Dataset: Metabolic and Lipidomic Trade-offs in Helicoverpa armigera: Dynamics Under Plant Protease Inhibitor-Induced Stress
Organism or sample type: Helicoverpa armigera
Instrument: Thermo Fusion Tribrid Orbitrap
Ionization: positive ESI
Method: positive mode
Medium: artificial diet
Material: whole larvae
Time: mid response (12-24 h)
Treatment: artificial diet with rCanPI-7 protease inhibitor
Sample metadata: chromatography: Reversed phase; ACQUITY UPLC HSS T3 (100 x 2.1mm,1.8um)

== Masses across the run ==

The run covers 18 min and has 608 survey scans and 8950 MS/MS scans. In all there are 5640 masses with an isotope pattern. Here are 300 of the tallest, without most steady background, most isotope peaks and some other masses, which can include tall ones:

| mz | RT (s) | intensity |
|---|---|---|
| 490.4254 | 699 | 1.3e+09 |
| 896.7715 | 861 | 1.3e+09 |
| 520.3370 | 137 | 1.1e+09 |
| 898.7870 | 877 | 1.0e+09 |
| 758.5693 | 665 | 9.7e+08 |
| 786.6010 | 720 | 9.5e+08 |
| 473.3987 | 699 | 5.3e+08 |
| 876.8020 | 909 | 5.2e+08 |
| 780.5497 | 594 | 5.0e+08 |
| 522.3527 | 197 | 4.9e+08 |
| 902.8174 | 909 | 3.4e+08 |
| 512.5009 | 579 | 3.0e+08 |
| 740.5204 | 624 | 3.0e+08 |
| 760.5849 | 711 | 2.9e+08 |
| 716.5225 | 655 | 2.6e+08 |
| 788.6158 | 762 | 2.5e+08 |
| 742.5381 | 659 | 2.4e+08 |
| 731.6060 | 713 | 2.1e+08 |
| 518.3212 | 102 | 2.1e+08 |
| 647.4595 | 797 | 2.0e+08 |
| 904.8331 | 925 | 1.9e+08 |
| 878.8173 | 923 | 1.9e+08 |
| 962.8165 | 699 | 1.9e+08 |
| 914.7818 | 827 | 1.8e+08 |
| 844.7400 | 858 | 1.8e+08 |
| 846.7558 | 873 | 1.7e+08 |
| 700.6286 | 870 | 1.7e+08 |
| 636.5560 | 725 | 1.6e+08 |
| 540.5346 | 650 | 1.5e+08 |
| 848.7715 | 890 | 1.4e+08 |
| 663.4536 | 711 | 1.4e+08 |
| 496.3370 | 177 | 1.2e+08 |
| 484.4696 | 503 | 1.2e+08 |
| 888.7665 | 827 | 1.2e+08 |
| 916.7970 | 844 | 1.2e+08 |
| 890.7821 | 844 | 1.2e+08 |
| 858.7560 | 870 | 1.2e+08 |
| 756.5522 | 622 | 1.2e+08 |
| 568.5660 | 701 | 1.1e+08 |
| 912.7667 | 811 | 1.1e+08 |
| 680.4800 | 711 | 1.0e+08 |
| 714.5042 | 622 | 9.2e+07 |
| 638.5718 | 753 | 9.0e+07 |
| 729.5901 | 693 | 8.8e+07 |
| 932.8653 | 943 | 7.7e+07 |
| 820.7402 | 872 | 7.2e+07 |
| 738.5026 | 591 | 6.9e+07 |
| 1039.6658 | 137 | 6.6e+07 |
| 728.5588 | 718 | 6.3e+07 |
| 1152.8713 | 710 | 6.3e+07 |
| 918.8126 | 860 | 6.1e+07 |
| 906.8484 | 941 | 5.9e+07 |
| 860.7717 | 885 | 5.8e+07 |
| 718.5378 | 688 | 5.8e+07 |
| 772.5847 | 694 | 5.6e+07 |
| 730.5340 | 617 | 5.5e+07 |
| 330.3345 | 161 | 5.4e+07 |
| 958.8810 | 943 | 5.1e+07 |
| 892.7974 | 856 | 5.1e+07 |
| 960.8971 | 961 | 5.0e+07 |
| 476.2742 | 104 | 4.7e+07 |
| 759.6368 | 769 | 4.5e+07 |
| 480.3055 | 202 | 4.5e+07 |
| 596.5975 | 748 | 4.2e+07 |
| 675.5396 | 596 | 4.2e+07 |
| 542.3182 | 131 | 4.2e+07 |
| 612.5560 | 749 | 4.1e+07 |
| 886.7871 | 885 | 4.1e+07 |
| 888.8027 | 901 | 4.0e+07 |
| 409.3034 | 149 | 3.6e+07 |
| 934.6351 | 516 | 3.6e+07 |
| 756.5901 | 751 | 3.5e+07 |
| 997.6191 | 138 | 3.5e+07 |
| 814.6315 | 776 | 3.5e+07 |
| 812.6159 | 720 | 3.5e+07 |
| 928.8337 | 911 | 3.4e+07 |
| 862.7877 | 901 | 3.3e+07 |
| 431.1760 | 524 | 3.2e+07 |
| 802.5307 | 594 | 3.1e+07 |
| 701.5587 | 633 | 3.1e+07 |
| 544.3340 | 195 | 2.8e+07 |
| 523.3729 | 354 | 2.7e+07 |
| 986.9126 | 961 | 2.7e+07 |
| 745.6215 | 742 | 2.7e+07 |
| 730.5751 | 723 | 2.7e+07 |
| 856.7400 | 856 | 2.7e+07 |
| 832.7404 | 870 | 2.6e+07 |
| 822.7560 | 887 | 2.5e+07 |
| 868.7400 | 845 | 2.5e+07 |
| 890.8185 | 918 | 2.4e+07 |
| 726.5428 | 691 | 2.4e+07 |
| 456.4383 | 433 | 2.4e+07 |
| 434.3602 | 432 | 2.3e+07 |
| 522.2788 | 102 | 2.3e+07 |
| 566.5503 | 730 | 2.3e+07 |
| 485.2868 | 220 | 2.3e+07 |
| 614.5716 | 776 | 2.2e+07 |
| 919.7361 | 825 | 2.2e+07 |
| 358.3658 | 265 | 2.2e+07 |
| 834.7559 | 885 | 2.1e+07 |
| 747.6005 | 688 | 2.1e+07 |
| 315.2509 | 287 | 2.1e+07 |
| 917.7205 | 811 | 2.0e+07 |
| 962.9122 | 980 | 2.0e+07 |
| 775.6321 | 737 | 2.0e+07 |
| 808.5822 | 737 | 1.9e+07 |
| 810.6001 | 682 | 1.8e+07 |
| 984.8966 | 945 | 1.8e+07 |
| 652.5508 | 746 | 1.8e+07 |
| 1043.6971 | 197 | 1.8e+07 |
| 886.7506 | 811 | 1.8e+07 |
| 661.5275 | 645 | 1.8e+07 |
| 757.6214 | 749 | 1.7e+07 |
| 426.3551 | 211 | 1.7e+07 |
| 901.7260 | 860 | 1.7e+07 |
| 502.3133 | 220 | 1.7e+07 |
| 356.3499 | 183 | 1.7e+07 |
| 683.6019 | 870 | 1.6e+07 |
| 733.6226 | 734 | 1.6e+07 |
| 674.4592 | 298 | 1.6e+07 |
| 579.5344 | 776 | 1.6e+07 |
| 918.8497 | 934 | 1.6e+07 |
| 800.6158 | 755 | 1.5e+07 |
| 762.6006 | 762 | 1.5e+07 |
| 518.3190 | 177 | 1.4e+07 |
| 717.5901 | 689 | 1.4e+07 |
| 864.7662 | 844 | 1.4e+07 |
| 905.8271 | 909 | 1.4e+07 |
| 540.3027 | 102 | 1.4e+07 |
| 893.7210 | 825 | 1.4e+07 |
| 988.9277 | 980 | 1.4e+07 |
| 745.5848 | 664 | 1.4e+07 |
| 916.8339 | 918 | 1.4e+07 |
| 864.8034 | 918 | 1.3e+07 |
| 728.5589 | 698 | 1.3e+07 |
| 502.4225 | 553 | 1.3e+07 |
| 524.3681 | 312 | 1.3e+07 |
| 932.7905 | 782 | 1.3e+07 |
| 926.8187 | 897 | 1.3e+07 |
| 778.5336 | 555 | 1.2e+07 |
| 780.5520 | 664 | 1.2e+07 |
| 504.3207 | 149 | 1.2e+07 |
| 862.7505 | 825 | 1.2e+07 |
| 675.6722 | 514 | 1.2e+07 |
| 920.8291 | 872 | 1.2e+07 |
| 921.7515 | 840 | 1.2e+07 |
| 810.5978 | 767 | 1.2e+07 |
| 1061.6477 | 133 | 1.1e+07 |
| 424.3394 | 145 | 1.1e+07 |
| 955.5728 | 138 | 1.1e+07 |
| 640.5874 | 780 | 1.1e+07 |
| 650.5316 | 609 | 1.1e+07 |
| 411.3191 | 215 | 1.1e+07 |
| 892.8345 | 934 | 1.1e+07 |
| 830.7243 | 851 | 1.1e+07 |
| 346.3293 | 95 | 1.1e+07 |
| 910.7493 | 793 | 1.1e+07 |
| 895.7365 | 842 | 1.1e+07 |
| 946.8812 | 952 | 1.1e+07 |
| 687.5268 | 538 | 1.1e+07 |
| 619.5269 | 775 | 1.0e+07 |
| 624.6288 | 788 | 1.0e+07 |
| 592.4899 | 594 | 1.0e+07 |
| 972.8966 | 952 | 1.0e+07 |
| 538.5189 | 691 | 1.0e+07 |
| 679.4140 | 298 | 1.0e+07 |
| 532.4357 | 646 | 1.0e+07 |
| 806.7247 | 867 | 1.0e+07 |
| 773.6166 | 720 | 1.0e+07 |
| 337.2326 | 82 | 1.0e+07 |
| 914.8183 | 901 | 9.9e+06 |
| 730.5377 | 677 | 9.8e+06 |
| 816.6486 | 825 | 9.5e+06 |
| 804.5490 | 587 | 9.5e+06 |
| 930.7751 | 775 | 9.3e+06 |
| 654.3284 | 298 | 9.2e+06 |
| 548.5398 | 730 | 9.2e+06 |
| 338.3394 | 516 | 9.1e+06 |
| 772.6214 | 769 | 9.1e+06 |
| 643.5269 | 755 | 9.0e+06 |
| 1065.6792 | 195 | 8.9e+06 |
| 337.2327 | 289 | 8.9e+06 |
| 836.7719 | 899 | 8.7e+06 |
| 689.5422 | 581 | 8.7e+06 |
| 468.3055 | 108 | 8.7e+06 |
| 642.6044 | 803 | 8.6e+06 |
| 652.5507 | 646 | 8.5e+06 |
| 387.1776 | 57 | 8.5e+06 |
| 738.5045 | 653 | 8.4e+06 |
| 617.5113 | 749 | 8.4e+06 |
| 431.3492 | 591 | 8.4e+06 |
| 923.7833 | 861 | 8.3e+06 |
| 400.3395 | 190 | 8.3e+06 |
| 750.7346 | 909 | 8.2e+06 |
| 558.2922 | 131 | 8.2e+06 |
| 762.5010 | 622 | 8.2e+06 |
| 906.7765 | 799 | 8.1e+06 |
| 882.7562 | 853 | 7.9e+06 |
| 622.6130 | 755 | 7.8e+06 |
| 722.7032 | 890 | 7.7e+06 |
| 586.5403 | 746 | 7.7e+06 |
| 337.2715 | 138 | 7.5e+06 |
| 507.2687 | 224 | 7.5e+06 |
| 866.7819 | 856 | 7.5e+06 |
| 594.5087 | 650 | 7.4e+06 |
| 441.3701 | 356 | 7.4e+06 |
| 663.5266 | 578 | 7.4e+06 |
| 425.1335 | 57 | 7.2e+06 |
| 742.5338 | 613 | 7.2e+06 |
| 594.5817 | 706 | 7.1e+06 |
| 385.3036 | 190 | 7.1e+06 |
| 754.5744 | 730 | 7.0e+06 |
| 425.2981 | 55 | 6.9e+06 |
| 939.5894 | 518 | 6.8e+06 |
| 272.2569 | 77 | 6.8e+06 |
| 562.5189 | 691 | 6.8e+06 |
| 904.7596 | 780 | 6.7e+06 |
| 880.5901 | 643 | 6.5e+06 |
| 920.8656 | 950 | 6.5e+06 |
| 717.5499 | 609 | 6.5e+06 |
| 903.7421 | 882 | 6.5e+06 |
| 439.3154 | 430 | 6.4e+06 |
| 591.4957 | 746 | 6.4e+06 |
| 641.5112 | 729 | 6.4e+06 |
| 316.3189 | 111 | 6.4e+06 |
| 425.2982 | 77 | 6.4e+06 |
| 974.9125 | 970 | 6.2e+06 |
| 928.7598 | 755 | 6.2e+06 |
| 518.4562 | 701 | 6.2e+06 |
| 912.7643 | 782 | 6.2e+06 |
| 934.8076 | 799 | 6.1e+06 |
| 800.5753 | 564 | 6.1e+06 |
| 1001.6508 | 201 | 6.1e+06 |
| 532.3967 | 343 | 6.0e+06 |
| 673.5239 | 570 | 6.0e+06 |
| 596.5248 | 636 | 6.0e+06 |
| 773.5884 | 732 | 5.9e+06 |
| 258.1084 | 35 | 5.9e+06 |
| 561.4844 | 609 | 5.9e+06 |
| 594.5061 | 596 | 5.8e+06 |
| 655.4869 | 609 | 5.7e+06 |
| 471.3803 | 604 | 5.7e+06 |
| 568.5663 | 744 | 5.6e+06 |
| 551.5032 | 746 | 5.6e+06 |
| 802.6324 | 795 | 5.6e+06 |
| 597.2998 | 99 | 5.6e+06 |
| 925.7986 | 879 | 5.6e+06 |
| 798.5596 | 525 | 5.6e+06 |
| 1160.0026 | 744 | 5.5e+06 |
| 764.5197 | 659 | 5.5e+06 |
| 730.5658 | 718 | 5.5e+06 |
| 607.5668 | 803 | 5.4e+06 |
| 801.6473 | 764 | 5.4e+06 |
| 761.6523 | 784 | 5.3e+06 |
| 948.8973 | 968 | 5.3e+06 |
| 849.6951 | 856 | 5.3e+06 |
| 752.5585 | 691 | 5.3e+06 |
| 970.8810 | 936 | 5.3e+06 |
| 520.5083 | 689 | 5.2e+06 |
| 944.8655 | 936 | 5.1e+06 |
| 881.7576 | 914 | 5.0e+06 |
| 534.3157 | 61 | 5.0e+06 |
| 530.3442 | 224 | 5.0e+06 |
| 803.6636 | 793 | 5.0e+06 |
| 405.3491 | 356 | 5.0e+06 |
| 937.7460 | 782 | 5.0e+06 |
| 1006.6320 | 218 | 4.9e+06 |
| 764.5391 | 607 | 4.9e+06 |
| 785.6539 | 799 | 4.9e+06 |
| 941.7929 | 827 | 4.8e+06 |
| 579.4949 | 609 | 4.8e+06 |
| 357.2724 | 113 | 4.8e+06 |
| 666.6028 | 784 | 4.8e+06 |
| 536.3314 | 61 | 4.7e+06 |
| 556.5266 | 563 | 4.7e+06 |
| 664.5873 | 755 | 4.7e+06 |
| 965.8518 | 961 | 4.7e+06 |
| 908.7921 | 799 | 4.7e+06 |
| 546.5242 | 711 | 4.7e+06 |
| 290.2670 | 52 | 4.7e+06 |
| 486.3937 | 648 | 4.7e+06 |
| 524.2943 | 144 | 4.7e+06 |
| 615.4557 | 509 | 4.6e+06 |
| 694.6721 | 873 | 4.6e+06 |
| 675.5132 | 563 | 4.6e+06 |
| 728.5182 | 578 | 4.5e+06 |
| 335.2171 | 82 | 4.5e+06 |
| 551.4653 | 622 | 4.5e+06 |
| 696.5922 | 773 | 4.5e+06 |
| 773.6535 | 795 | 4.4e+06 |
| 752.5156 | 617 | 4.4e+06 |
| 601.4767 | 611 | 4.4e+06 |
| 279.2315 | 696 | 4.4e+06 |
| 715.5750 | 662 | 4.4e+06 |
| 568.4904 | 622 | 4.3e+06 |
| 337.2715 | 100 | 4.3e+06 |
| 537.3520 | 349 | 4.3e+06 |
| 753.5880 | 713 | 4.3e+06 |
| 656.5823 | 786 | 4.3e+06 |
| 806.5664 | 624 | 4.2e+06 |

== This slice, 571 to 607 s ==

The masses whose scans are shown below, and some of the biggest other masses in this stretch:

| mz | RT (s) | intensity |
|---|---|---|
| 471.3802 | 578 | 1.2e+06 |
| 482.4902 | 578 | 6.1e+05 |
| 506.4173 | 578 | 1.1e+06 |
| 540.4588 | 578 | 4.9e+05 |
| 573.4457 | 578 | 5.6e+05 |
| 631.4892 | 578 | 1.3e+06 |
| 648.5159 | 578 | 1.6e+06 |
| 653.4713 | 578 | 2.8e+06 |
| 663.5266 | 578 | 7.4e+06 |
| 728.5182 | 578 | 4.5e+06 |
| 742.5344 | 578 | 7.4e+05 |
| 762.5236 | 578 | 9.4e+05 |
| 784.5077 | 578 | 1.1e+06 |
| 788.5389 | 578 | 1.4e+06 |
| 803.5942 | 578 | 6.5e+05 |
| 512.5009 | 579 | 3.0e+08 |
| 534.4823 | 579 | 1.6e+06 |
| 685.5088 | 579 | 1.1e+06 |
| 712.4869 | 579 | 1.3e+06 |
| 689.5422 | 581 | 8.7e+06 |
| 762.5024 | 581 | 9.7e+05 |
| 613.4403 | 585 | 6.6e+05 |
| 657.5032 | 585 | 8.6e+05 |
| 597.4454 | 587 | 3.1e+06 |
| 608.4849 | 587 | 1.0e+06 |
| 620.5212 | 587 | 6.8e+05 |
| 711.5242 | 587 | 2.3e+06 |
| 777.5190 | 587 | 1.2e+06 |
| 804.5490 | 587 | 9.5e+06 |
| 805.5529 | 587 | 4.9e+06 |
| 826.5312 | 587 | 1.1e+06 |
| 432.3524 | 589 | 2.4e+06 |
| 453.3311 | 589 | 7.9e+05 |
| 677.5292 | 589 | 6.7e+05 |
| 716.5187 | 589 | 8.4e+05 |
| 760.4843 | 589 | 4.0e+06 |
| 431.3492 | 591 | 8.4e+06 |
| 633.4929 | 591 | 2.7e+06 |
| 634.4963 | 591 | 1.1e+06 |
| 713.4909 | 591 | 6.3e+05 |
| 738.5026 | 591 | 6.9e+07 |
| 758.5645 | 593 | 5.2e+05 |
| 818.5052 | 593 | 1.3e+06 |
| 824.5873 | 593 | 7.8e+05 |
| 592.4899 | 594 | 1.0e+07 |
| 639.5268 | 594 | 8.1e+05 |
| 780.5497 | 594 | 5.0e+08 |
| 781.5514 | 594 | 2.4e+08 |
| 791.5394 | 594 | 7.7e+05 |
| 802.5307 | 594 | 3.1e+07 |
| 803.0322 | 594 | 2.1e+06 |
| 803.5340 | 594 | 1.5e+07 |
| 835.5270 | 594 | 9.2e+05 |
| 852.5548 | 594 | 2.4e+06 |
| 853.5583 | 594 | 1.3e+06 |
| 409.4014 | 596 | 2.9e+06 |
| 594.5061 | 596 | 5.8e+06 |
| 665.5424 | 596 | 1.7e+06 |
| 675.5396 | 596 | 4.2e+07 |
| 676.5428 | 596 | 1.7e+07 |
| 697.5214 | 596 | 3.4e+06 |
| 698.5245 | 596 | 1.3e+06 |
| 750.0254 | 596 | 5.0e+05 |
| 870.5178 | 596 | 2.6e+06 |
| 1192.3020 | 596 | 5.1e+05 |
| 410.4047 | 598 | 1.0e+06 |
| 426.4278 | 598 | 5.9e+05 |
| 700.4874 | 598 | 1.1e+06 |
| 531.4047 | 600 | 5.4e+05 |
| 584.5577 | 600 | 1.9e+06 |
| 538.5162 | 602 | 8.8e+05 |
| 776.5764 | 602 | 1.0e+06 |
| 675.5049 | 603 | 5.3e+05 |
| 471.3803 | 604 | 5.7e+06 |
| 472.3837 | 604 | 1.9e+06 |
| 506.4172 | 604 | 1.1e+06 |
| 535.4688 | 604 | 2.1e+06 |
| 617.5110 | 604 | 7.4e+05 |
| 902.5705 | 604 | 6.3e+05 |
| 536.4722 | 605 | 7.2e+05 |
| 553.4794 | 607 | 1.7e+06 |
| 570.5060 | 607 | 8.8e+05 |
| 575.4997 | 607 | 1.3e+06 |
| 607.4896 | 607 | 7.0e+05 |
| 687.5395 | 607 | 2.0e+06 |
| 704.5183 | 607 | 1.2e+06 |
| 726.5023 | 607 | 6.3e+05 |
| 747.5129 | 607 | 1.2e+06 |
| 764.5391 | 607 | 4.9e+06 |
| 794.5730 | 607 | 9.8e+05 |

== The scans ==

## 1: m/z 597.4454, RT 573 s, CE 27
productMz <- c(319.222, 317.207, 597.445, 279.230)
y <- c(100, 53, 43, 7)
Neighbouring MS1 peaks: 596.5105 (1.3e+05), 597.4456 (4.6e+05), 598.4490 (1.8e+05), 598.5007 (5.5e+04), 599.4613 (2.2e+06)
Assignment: Likely formula C36H62O5 ([M+Na]+, ion C36H62NaO5+). Another ion of the same compound would help confirm this. Estimated probability 0.78.

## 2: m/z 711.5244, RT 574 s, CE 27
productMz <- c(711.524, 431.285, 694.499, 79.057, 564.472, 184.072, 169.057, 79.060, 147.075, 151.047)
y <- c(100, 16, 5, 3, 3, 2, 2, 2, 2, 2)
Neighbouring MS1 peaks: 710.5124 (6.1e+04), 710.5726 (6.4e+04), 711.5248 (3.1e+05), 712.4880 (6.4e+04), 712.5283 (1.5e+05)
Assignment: Neutral losses: NH3 to 694.499. Likely formula C41H72N2O6 ([M+Na]+, ion C41H72N2NaO6+). This scan alone may not settle the call. Estimated probability 0.84.
Structure candidates for C41H72N2O6 [M+Na]+, most likely first: 0.14 CCCCCC=CCC=CC(CCCCCCC(=O)NC(CCC(N)=O)C(=O)O)OC(=O)CCCCCCCC=CCCCCCCCC (in silico); 0.03 CCCCCCCCC=CCCCCCCCC(=O)OC(C)CCCC=CCC=CCCCCCCCC(=O)NC(CCC(N)=O)C(=O)O (in silico); 0.83 something else

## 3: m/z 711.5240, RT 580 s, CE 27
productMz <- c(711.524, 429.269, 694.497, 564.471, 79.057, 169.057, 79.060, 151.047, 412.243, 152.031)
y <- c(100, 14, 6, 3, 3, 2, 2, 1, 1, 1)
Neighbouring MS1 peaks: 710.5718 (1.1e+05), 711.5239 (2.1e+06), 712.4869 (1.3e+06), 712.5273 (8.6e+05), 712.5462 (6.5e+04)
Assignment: Likely formula C41H72N2O6 ([M+Na]+, ion C41H72N2NaO6+). Estimated probability 0.90. Likely class: Carboxylic acids and derivatives.
Structure candidates for C41H72N2O6 [M+Na]+, most likely first: 0.18 CCCCCC=CCC=CC(CCCCCCC(=O)NC(CCC(N)=O)C(=O)O)OC(=O)CCCCCCCC=CCCCCCCCC (in silico); 0.04 CCCCCCCCC=CCCCCCCCC(=O)OC(C)CCCC=CCC=CCCCCCCCC(=O)NC(CCC(N)=O)C(=O)O (in silico); 0.78 something else

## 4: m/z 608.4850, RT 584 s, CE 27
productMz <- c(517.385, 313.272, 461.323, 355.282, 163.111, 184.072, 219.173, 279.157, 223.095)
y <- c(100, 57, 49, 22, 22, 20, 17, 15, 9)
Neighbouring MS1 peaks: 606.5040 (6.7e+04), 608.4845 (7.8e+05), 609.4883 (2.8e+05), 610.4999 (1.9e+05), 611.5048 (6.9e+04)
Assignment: Composition C36H66NO6+; not identified further. Estimated probability 0.93. Likely class: Glycerolipids.

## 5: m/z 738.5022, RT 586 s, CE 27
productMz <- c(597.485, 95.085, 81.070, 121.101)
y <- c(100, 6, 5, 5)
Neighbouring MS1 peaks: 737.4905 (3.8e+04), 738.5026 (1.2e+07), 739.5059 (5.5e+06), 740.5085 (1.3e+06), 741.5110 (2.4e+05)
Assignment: Composition C41H73NO8P+; not identified further. Estimated probability 1.00. Likely class: Glycerophospholipids.

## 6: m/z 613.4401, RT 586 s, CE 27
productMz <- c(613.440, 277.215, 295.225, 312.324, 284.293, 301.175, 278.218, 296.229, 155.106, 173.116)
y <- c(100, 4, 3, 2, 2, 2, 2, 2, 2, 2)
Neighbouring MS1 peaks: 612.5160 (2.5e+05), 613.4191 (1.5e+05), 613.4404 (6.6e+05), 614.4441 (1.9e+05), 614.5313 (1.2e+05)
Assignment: [M+Na]+ of C36H62O6; a weak lead is CCCCCCCCCCCCCCCC(=O)OCC(O)COC(=O)CCc1cc(C(C)(C)C)c(O)c(C(C)(C)C)c1 or something close to it. Another ion of the same compound would help confirm this. Estimated probability 0.62.

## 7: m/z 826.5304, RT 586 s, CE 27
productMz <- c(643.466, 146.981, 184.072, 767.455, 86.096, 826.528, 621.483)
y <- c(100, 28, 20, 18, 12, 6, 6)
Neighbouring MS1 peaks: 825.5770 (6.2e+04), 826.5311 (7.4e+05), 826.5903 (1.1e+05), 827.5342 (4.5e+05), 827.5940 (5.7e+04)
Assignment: Likely formula C46H78NO8P ([M+Na]+, ion C46H78NNaO8P+). Estimated probability 0.98. Likely class: Glycerophospholipids.

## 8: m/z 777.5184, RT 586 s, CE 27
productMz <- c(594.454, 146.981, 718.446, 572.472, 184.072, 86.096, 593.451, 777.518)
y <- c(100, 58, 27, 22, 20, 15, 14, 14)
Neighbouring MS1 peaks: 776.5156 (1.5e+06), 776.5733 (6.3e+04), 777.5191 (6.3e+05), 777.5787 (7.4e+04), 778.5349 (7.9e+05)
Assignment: Neutral losses: C3H9N to 718.446. Probably PC 34:4, C42H76NO8P, as [M+Na]+. What was isolated is the M+1 isotope of that ion. Estimated probability 0.75.

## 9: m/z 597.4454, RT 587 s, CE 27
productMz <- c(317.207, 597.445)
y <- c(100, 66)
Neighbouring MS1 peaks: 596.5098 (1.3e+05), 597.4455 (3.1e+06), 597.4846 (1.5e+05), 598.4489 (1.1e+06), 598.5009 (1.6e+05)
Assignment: Ion formula probably C36H62NaO5+. Another ion of the same compound would help confirm this. Estimated probability 0.58.

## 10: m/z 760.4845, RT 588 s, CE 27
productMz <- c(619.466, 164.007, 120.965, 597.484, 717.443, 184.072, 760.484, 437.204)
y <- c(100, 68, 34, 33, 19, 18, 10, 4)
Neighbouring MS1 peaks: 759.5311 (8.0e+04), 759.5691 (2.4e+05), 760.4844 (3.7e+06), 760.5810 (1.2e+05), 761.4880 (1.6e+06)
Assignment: Composition C41H72NNaO8P+; not identified further. Estimated probability 0.99. Likely class: Glycerophospholipids.

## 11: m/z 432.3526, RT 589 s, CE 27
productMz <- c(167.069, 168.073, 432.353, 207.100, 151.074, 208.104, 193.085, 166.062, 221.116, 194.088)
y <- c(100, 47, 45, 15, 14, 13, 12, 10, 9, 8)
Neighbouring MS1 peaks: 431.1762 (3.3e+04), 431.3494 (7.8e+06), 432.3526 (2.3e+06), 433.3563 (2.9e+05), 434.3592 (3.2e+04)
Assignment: Ion formula probably C28H47O3+. What was isolated is the M+1 isotope of that ion. Estimated probability 0.90.

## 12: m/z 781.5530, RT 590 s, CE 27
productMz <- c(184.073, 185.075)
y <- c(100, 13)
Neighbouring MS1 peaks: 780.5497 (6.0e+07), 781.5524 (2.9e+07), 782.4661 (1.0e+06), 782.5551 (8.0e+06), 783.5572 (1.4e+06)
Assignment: Probably PC 36:5, C44H78NO8P, as [M+H]+. What was isolated is the M+1 isotope of that ion. Estimated probability 0.74.

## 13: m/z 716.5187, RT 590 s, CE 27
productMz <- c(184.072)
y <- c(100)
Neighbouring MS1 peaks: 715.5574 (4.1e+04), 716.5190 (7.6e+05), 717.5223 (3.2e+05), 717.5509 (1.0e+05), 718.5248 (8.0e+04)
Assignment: Likely formula C39H74NO8P ([M+H]+, ion C39H75NO8P+). Estimated probability 0.97. Likely class: Glycerophospholipids.

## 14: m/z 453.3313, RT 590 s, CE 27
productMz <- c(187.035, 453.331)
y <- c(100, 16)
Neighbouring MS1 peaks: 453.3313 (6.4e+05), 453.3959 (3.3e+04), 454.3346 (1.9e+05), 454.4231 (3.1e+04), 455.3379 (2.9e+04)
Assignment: Likely formula C28H46O3 ([M+Na]+, ion C28H46NaO3+). Another ion of the same compound would help confirm this. Estimated probability 0.71.

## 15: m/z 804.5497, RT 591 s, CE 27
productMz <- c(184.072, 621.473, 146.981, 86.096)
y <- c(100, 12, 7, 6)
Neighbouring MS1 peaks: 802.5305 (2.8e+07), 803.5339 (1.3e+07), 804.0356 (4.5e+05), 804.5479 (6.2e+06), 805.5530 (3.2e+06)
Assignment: Elutes with scan 7, and together they fit one molecule, C46H78NO8P, as [M+Na]+ there and [M+H]+ here. Lipid PC 38:7 (C46H78NO8P, [M+H]+); chains and positions are not fixed. Estimated probability 0.90.

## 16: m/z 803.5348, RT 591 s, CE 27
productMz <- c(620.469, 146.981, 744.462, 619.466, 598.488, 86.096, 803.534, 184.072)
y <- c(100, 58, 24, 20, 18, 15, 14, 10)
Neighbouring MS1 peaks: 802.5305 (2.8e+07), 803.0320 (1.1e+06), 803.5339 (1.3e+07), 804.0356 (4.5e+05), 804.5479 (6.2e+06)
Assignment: Neutral losses: C3H9N to 744.462. Probably PC 36:5, C44H78NO8P, as [M+Na]+. What was isolated is the M+1 isotope of that ion. Estimated probability 0.88.

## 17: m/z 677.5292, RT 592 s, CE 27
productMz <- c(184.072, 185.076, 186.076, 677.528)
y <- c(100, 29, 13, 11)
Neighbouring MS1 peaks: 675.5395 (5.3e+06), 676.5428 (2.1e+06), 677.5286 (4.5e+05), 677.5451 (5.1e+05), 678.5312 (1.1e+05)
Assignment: Likely formula C36H70NO7P ([M+NH4]+, ion C36H74N2O7P+). This scan alone may not settle the call. Estimated probability 0.74. The spectrum may be mixed.

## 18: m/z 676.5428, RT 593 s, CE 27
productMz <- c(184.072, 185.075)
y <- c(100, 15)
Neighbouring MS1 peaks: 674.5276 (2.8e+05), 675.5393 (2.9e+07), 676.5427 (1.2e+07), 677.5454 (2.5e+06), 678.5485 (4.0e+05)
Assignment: Probably SM 32:1;O2, C37H75N2O6P, as [M+H]+. What was isolated is the M+1 isotope of that ion. Estimated probability 0.75.

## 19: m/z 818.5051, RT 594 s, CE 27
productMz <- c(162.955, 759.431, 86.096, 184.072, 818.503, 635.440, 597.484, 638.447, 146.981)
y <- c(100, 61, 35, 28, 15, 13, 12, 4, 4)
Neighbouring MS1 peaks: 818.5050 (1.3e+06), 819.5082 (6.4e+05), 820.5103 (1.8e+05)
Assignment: Lipid PC 36:5 (C44H78NO8P, [M+K]+); chains and positions are not fixed. Another ion of the same compound would help confirm this. Estimated probability 0.92.

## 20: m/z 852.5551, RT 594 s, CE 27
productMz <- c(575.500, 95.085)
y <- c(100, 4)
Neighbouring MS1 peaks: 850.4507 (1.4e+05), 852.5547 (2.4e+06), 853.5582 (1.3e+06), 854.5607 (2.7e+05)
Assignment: Likely formula C43H79O13P ([M+NH4]+, ion C43H83NO13P+). Estimated probability 0.99. Likely class: Glycerophospholipids.

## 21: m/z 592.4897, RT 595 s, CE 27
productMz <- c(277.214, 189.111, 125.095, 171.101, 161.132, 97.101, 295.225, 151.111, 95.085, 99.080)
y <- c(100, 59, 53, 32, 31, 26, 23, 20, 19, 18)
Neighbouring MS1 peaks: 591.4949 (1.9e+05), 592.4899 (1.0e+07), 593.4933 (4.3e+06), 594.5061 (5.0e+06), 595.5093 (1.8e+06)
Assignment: Ion formula probably C36H66NO5+. Estimated probability 0.69.

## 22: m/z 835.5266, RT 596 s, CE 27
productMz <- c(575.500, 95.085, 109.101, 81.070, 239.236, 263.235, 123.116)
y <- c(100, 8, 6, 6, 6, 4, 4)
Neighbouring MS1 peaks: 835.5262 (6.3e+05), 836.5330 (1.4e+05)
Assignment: Appears at about the same time as scan 20, and the two masses fit one molecule, C43H79O13P, as [M+NH4]+ there and [M+H]+ here. Probably PI 34:2, C43H79O13P, as [M+H]+. Another ion of the same compound would help confirm this. Estimated probability 0.84.

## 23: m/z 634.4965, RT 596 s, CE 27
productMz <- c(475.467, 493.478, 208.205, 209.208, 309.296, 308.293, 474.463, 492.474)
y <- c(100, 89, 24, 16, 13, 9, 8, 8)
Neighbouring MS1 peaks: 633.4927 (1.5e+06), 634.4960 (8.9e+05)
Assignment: Neutral losses: C2H8NO4P to 493.478. A weak lead: PE-Cer 32:1;O2, C34H69N2O6P, [M+H]+. What was isolated is the M+1 isotope of that ion. Estimated probability 0.68.

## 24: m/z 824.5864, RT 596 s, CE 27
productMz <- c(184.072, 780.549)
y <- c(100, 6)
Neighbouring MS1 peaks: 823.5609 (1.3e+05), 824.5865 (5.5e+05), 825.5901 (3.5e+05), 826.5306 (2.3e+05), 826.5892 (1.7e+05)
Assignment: Probably PC 38:5;O, C46H82NO9P, as [M+H]+. This scan alone may not settle the call. Estimated probability 0.81.

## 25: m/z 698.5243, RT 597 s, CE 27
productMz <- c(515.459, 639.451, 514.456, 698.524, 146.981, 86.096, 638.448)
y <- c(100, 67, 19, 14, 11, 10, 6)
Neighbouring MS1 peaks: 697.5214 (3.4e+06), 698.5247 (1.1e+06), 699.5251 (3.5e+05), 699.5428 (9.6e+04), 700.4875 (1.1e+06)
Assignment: Neutral losses: C3H9N to 639.451. Probably SM 32:1;O2, C37H75N2O6P, as [M+Na]+. What was isolated is the M+1 isotope of that ion. Estimated probability 0.89.

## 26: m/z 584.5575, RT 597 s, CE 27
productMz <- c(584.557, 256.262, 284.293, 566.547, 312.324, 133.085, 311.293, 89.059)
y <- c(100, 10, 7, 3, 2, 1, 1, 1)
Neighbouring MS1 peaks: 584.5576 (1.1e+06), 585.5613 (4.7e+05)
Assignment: Neutral losses: H2O to 566.547. Probably Cer 36:0;O3, C36H73NO4, as [M+H]+. Estimated probability 0.75.

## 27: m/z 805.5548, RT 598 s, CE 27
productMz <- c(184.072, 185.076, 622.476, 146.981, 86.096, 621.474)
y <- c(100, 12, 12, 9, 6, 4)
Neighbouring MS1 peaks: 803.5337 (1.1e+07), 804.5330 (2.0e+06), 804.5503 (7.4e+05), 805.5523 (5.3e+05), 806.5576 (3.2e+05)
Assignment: Probably PC 38:7, C46H78NO8P, as [M+H]+. What was isolated is the M+1 isotope of that ion. Estimated probability 0.88.

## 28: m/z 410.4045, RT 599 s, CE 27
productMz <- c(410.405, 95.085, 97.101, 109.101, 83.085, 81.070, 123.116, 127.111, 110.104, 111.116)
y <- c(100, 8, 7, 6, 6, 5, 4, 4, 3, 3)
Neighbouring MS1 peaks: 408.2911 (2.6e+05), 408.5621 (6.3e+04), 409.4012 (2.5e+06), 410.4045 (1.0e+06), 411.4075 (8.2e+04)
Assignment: Ion formula probably C27H53O2+. What was isolated is the M+1 isotope of that ion. Estimated probability 0.53.

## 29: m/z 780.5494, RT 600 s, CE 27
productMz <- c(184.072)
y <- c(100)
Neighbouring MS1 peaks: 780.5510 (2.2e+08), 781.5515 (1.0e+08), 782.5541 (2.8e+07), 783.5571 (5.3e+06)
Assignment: Elutes with scan 19, and together they fit one molecule, C44H78NO8P, as [M+K]+ there and [M+H]+ here. Probably PC 36:5, C44H78NO8P, as [M+H]+. Another ion of the same compound would help confirm this. Estimated probability 0.86.

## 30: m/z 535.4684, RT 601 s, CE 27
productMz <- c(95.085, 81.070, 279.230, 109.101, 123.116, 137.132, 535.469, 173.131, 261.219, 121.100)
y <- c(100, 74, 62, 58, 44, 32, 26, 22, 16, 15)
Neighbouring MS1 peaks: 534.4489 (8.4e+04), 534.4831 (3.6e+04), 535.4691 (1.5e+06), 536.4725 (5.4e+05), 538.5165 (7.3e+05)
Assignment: Composition C34H63O4+; not identified further. Estimated probability 0.92.

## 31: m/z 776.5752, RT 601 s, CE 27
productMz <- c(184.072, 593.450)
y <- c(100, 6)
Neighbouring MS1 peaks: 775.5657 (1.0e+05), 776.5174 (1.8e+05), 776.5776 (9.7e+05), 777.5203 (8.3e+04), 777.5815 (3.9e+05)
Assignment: A weak lead: PC 34:1;O, C42H82NO9P, [M+H]+. This scan alone may not settle the call. Estimated probability 0.67.

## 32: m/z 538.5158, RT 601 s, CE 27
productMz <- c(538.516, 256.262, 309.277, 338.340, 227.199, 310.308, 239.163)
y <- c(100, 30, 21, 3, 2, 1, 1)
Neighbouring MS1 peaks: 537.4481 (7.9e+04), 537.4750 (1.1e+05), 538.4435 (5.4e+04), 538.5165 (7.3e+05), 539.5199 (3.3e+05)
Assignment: Composition C34H68NO3+; not identified further. Estimated probability 0.99.
Structure candidates for C34H67NO3 [M+H]+, most likely first: 0.13 CCCCCCCCC=CCCCCCCCC(=O)OCCN(CCO)CCCCCCCCCCCC (in silico); 0.87 something else

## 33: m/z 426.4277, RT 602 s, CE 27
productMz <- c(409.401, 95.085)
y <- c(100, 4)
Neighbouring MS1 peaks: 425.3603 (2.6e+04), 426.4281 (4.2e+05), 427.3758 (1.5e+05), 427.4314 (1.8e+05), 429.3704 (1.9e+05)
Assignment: Likely formula C27H52O2 ([M+NH4]+, ion C27H56NO2+). Estimated probability 0.97.
Structure candidates for C27H52O2 [M+NH4]+, most likely first: 0.06 2,4,6-trimethyltetracos-2-enoic acid, CCCCCCCCCCCCCCCCCCC(C)CC(C)C=C(C)C(=O)O; 0.94 something else

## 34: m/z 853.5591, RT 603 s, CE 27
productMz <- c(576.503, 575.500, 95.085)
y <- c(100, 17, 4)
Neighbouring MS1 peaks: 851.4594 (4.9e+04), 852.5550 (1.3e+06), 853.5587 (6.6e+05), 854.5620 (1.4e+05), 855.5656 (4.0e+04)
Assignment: Composition C43H83NO13P+; not identified further. Estimated probability 0.97. Likely class: Glycerophospholipids. What was isolated is the M+1 isotope of that ion.

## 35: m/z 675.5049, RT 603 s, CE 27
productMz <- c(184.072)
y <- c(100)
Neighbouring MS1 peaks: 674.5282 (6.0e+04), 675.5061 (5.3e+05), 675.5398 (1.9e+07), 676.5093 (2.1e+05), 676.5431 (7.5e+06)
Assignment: A weak lead: SM 31:2;O3, C36H71N2O7P, [M+H]+. Estimated probability 0.62. The spectrum may be mixed.

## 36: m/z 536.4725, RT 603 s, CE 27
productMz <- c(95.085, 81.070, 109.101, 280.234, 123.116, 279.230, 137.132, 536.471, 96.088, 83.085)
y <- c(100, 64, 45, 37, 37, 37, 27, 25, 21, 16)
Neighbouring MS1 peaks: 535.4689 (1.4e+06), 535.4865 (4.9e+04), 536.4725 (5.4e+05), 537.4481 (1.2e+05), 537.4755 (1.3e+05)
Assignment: Ion formula probably C34H63O4+. What was isolated is the M+1 isotope of that ion. Estimated probability 0.89.

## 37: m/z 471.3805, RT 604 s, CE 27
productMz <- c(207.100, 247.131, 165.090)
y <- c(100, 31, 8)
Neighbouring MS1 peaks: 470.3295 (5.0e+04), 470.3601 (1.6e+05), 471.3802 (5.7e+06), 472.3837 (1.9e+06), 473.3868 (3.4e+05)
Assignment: Composition C31H51O3+; not identified further. Estimated probability 1.00. Likely class: Prenol lipids.

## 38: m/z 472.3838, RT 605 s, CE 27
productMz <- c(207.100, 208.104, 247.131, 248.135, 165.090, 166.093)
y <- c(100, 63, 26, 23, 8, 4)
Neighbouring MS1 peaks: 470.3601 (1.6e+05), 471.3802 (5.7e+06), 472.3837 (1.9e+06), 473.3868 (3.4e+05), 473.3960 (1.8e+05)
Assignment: Composition C31H51O3+; not identified further. What was isolated is the M+1 isotope of that ion. Estimated probability 0.93.

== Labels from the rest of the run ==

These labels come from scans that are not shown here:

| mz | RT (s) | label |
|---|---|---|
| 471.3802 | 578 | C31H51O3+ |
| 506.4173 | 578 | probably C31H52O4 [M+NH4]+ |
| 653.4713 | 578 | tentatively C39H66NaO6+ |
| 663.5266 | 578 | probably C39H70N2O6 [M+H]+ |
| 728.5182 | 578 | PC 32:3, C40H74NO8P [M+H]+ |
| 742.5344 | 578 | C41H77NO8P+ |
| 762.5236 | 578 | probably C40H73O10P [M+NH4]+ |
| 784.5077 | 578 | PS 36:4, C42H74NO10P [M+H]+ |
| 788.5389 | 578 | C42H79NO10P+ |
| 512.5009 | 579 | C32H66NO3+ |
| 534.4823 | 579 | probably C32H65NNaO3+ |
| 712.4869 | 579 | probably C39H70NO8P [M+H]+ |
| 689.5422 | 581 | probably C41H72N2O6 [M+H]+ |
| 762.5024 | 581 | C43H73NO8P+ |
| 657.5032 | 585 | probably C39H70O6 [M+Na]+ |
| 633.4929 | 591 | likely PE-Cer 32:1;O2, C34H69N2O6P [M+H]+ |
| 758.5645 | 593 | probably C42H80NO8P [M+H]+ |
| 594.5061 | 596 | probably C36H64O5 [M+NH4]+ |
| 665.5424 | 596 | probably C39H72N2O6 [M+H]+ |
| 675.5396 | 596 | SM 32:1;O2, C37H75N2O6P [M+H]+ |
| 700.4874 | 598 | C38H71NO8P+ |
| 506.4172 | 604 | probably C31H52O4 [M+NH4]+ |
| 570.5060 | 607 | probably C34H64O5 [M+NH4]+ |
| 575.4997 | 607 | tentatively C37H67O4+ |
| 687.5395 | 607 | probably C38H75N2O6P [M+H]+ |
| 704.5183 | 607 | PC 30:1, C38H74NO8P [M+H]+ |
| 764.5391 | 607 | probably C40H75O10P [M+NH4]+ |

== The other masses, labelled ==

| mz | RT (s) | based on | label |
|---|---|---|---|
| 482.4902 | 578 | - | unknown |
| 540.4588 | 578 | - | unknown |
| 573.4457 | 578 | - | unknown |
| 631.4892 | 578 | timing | probably [M+H]+ of the molecule that gives 653.4713 (tentatively C39H66O6) |
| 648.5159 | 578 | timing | probably [M+NH4]+ of the molecule that gives 653.4713 (tentatively C39H66O6) |
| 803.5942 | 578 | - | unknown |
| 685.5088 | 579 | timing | probably [M+Na]+ of the molecule that gives 663.5266 (C39H70N2O6) |
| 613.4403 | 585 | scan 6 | tentatively CCCCCCCCCCCCCCCC(=O)OCC(O)COC(=O)CCc1cc(C(C)(C)C)c(O)c(C(C)(C)C)c1 or an isomer, C36H62O6 [M+Na]+ |
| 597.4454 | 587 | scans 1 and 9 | probably C36H62O5 [M+Na]+ |
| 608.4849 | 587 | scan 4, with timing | probably [M+NH4]+ of the molecule that gives 613.4403 (C36H62O6) |
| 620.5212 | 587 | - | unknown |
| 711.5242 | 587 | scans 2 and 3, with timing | probably [M+Na]+ of the molecule that gives 689.5422 (C41H72N2O6) |
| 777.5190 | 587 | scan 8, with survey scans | probably an isotope peak of 776.5159 |
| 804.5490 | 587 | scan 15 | PC 38:7, C46H78NO8P [M+H]+ |
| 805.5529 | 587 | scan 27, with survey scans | probably an isotope peak of 804.5490 |
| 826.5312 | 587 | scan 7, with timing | probably [M+Na]+ of the molecule that gives 804.5490 (PC 38:7) |
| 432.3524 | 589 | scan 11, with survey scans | probably an isotope peak of 431.3492 |
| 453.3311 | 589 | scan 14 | probably C28H46O3 [M+Na]+ |
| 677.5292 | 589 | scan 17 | probably C36H70NO7P [M+NH4]+ (the spectrum may be mixed) |
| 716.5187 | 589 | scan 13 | probably C39H74NO8P [M+H]+ |
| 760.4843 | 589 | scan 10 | C41H72NNaO8P+ |
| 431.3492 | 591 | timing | probably [M+H]+ of the molecule that gives 453.3311 (C28H46O3) |
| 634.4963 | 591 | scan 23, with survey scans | probably an isotope peak of 633.4929 |
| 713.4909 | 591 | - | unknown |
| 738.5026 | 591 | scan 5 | C41H73NO8P+ |
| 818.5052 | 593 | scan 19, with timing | probably [M+K]+ of the molecule that gives 780.5497 (likely PC 36:5) |
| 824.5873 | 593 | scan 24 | likely PC 38:5;O, C46H82NO9P [M+H]+ |
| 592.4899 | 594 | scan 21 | tentatively C36H66NO5+ |
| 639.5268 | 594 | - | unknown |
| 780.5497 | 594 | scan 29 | likely PC 36:5, C44H78NO8P [M+H]+ |
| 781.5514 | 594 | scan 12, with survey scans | probably an isotope peak of 780.5497 |
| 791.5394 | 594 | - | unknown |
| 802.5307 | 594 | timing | probably [M+Na]+ of the molecule that gives 780.5497 (likely PC 36:5) |
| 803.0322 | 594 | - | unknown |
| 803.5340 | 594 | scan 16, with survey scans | probably an isotope peak of 802.5307 |
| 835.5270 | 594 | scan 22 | likely PI 34:2, C43H79O13P [M+H]+ |
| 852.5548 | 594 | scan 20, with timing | probably [M+NH4]+ of the molecule that gives 835.5270 (likely PI 34:2) |
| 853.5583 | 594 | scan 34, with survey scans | probably an isotope peak of 852.5548 |
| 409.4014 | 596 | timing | probably [M+H]+ of the molecule that gives 426.4278 (C27H52O2) |
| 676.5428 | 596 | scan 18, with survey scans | probably an isotope peak of 675.5396 |
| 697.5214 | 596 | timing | probably [M+Na]+ of the molecule that gives 675.5396 (SM 32:1;O2) |
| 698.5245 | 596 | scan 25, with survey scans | probably an isotope peak of 697.5214 |
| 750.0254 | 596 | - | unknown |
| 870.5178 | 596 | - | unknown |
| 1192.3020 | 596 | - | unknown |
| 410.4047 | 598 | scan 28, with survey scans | probably an isotope peak of 409.4014 |
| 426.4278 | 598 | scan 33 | probably C27H52O2 [M+NH4]+ |
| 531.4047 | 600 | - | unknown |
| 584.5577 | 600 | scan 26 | likely Cer 36:0;O3, C36H73NO4 [M+H]+ |
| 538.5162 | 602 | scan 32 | C34H68NO3+ |
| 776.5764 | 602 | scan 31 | tentatively PC 34:1;O, C42H82NO9P [M+H]+ |
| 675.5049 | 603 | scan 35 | tentatively SM 31:2;O3, C36H71N2O7P [M+H]+ (the spectrum may be mixed) |
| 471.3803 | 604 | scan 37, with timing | probably [M+H-H2O]+ of the molecule that gives 506.4172 (C31H52O4) |
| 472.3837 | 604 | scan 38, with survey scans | probably an isotope peak of 471.3803 |
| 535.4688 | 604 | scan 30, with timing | probably [M+H-H2O]+ of the molecule that gives 570.5060 (C34H64O5) |
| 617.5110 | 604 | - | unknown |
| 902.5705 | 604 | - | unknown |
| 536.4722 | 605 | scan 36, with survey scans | probably an isotope peak of 535.4688 |
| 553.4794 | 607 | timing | probably [M+H]+ of the molecule that gives 570.5060 (C34H64O5) |
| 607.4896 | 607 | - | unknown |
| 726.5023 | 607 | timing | probably [M+Na]+ of the molecule that gives 704.5183 (PC 30:1) |
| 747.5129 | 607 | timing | probably [M+H]+ of the molecule that gives 764.5391 (C40H75O10P) |
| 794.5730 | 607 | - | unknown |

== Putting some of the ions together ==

- At 578 s, 2 masses probably come from one molecule, C39H70N2O6: 663.5266 [M+H]+ and 685.5088 [M+Na]+.
- At 578 s, 3 masses probably come from one molecule, C39H66O6: 653.4713 [M+Na]+, 631.4892 [M+H]+ and 648.5159 [M+NH4]+.
- At 581 s, 2 masses probably come from one molecule, C41H72N2O6: 689.5422 [M+H]+ and 711.5242 [M+Na]+.
- At 585 s, 2 masses probably come from one molecule, tentatively CCCCCCCCCCCCCCCC(=O)OCC(O)COC(=O)CCc1cc(C(C)(C)C)c(O)c(C(C)(C)C)c1 or an isomer (C36H62O6): 613.4403 [M+Na]+ and 608.4849 [M+NH4]+.
- At 587 s, 2 masses probably come from one molecule, PC 38:7 (C46H78NO8P): 804.5490 [M+H]+ and 826.5312 [M+Na]+.
- At 589 s, 2 masses probably come from one molecule, C28H46O3: 453.3311 [M+Na]+ and 431.3492 [M+H]+.
- At 594 s, 3 masses probably come from one molecule, likely PC 36:5 (C44H78NO8P): 780.5497 [M+H]+, 802.5307 [M+Na]+ and 818.5052 [M+K]+.
- At 594 s, 2 masses probably come from one molecule, likely PI 34:2 (C43H79O13P): 835.5270 [M+H]+ and 852.5548 [M+NH4]+.
- At 596 s, 2 masses probably come from one molecule, SM 32:1;O2 (C37H75N2O6P): 675.5396 [M+H]+ and 697.5214 [M+Na]+.
- At 598 s, 2 masses probably come from one molecule, C27H52O2: 426.4278 [M+NH4]+ and 409.4014 [M+H]+.
- At 604 s, 2 masses probably come from one molecule, C31H52O4: 506.4172 [M+NH4]+ and 471.3803 [M+H-H2O]+.
- At 607 s, 2 masses probably come from one molecule, PC 30:1 (C38H74NO8P): 704.5183 [M+H]+ and 726.5023 [M+Na]+.
- At 607 s, 2 masses probably come from one molecule, C40H75O10P: 764.5391 [M+NH4]+ and 747.5129 [M+H]+.
- At 607 s, 3 masses probably come from one molecule, C34H64O5: 570.5060 [M+NH4]+, 553.4794 [M+H]+ and 535.4688 [M+H-H2O]+.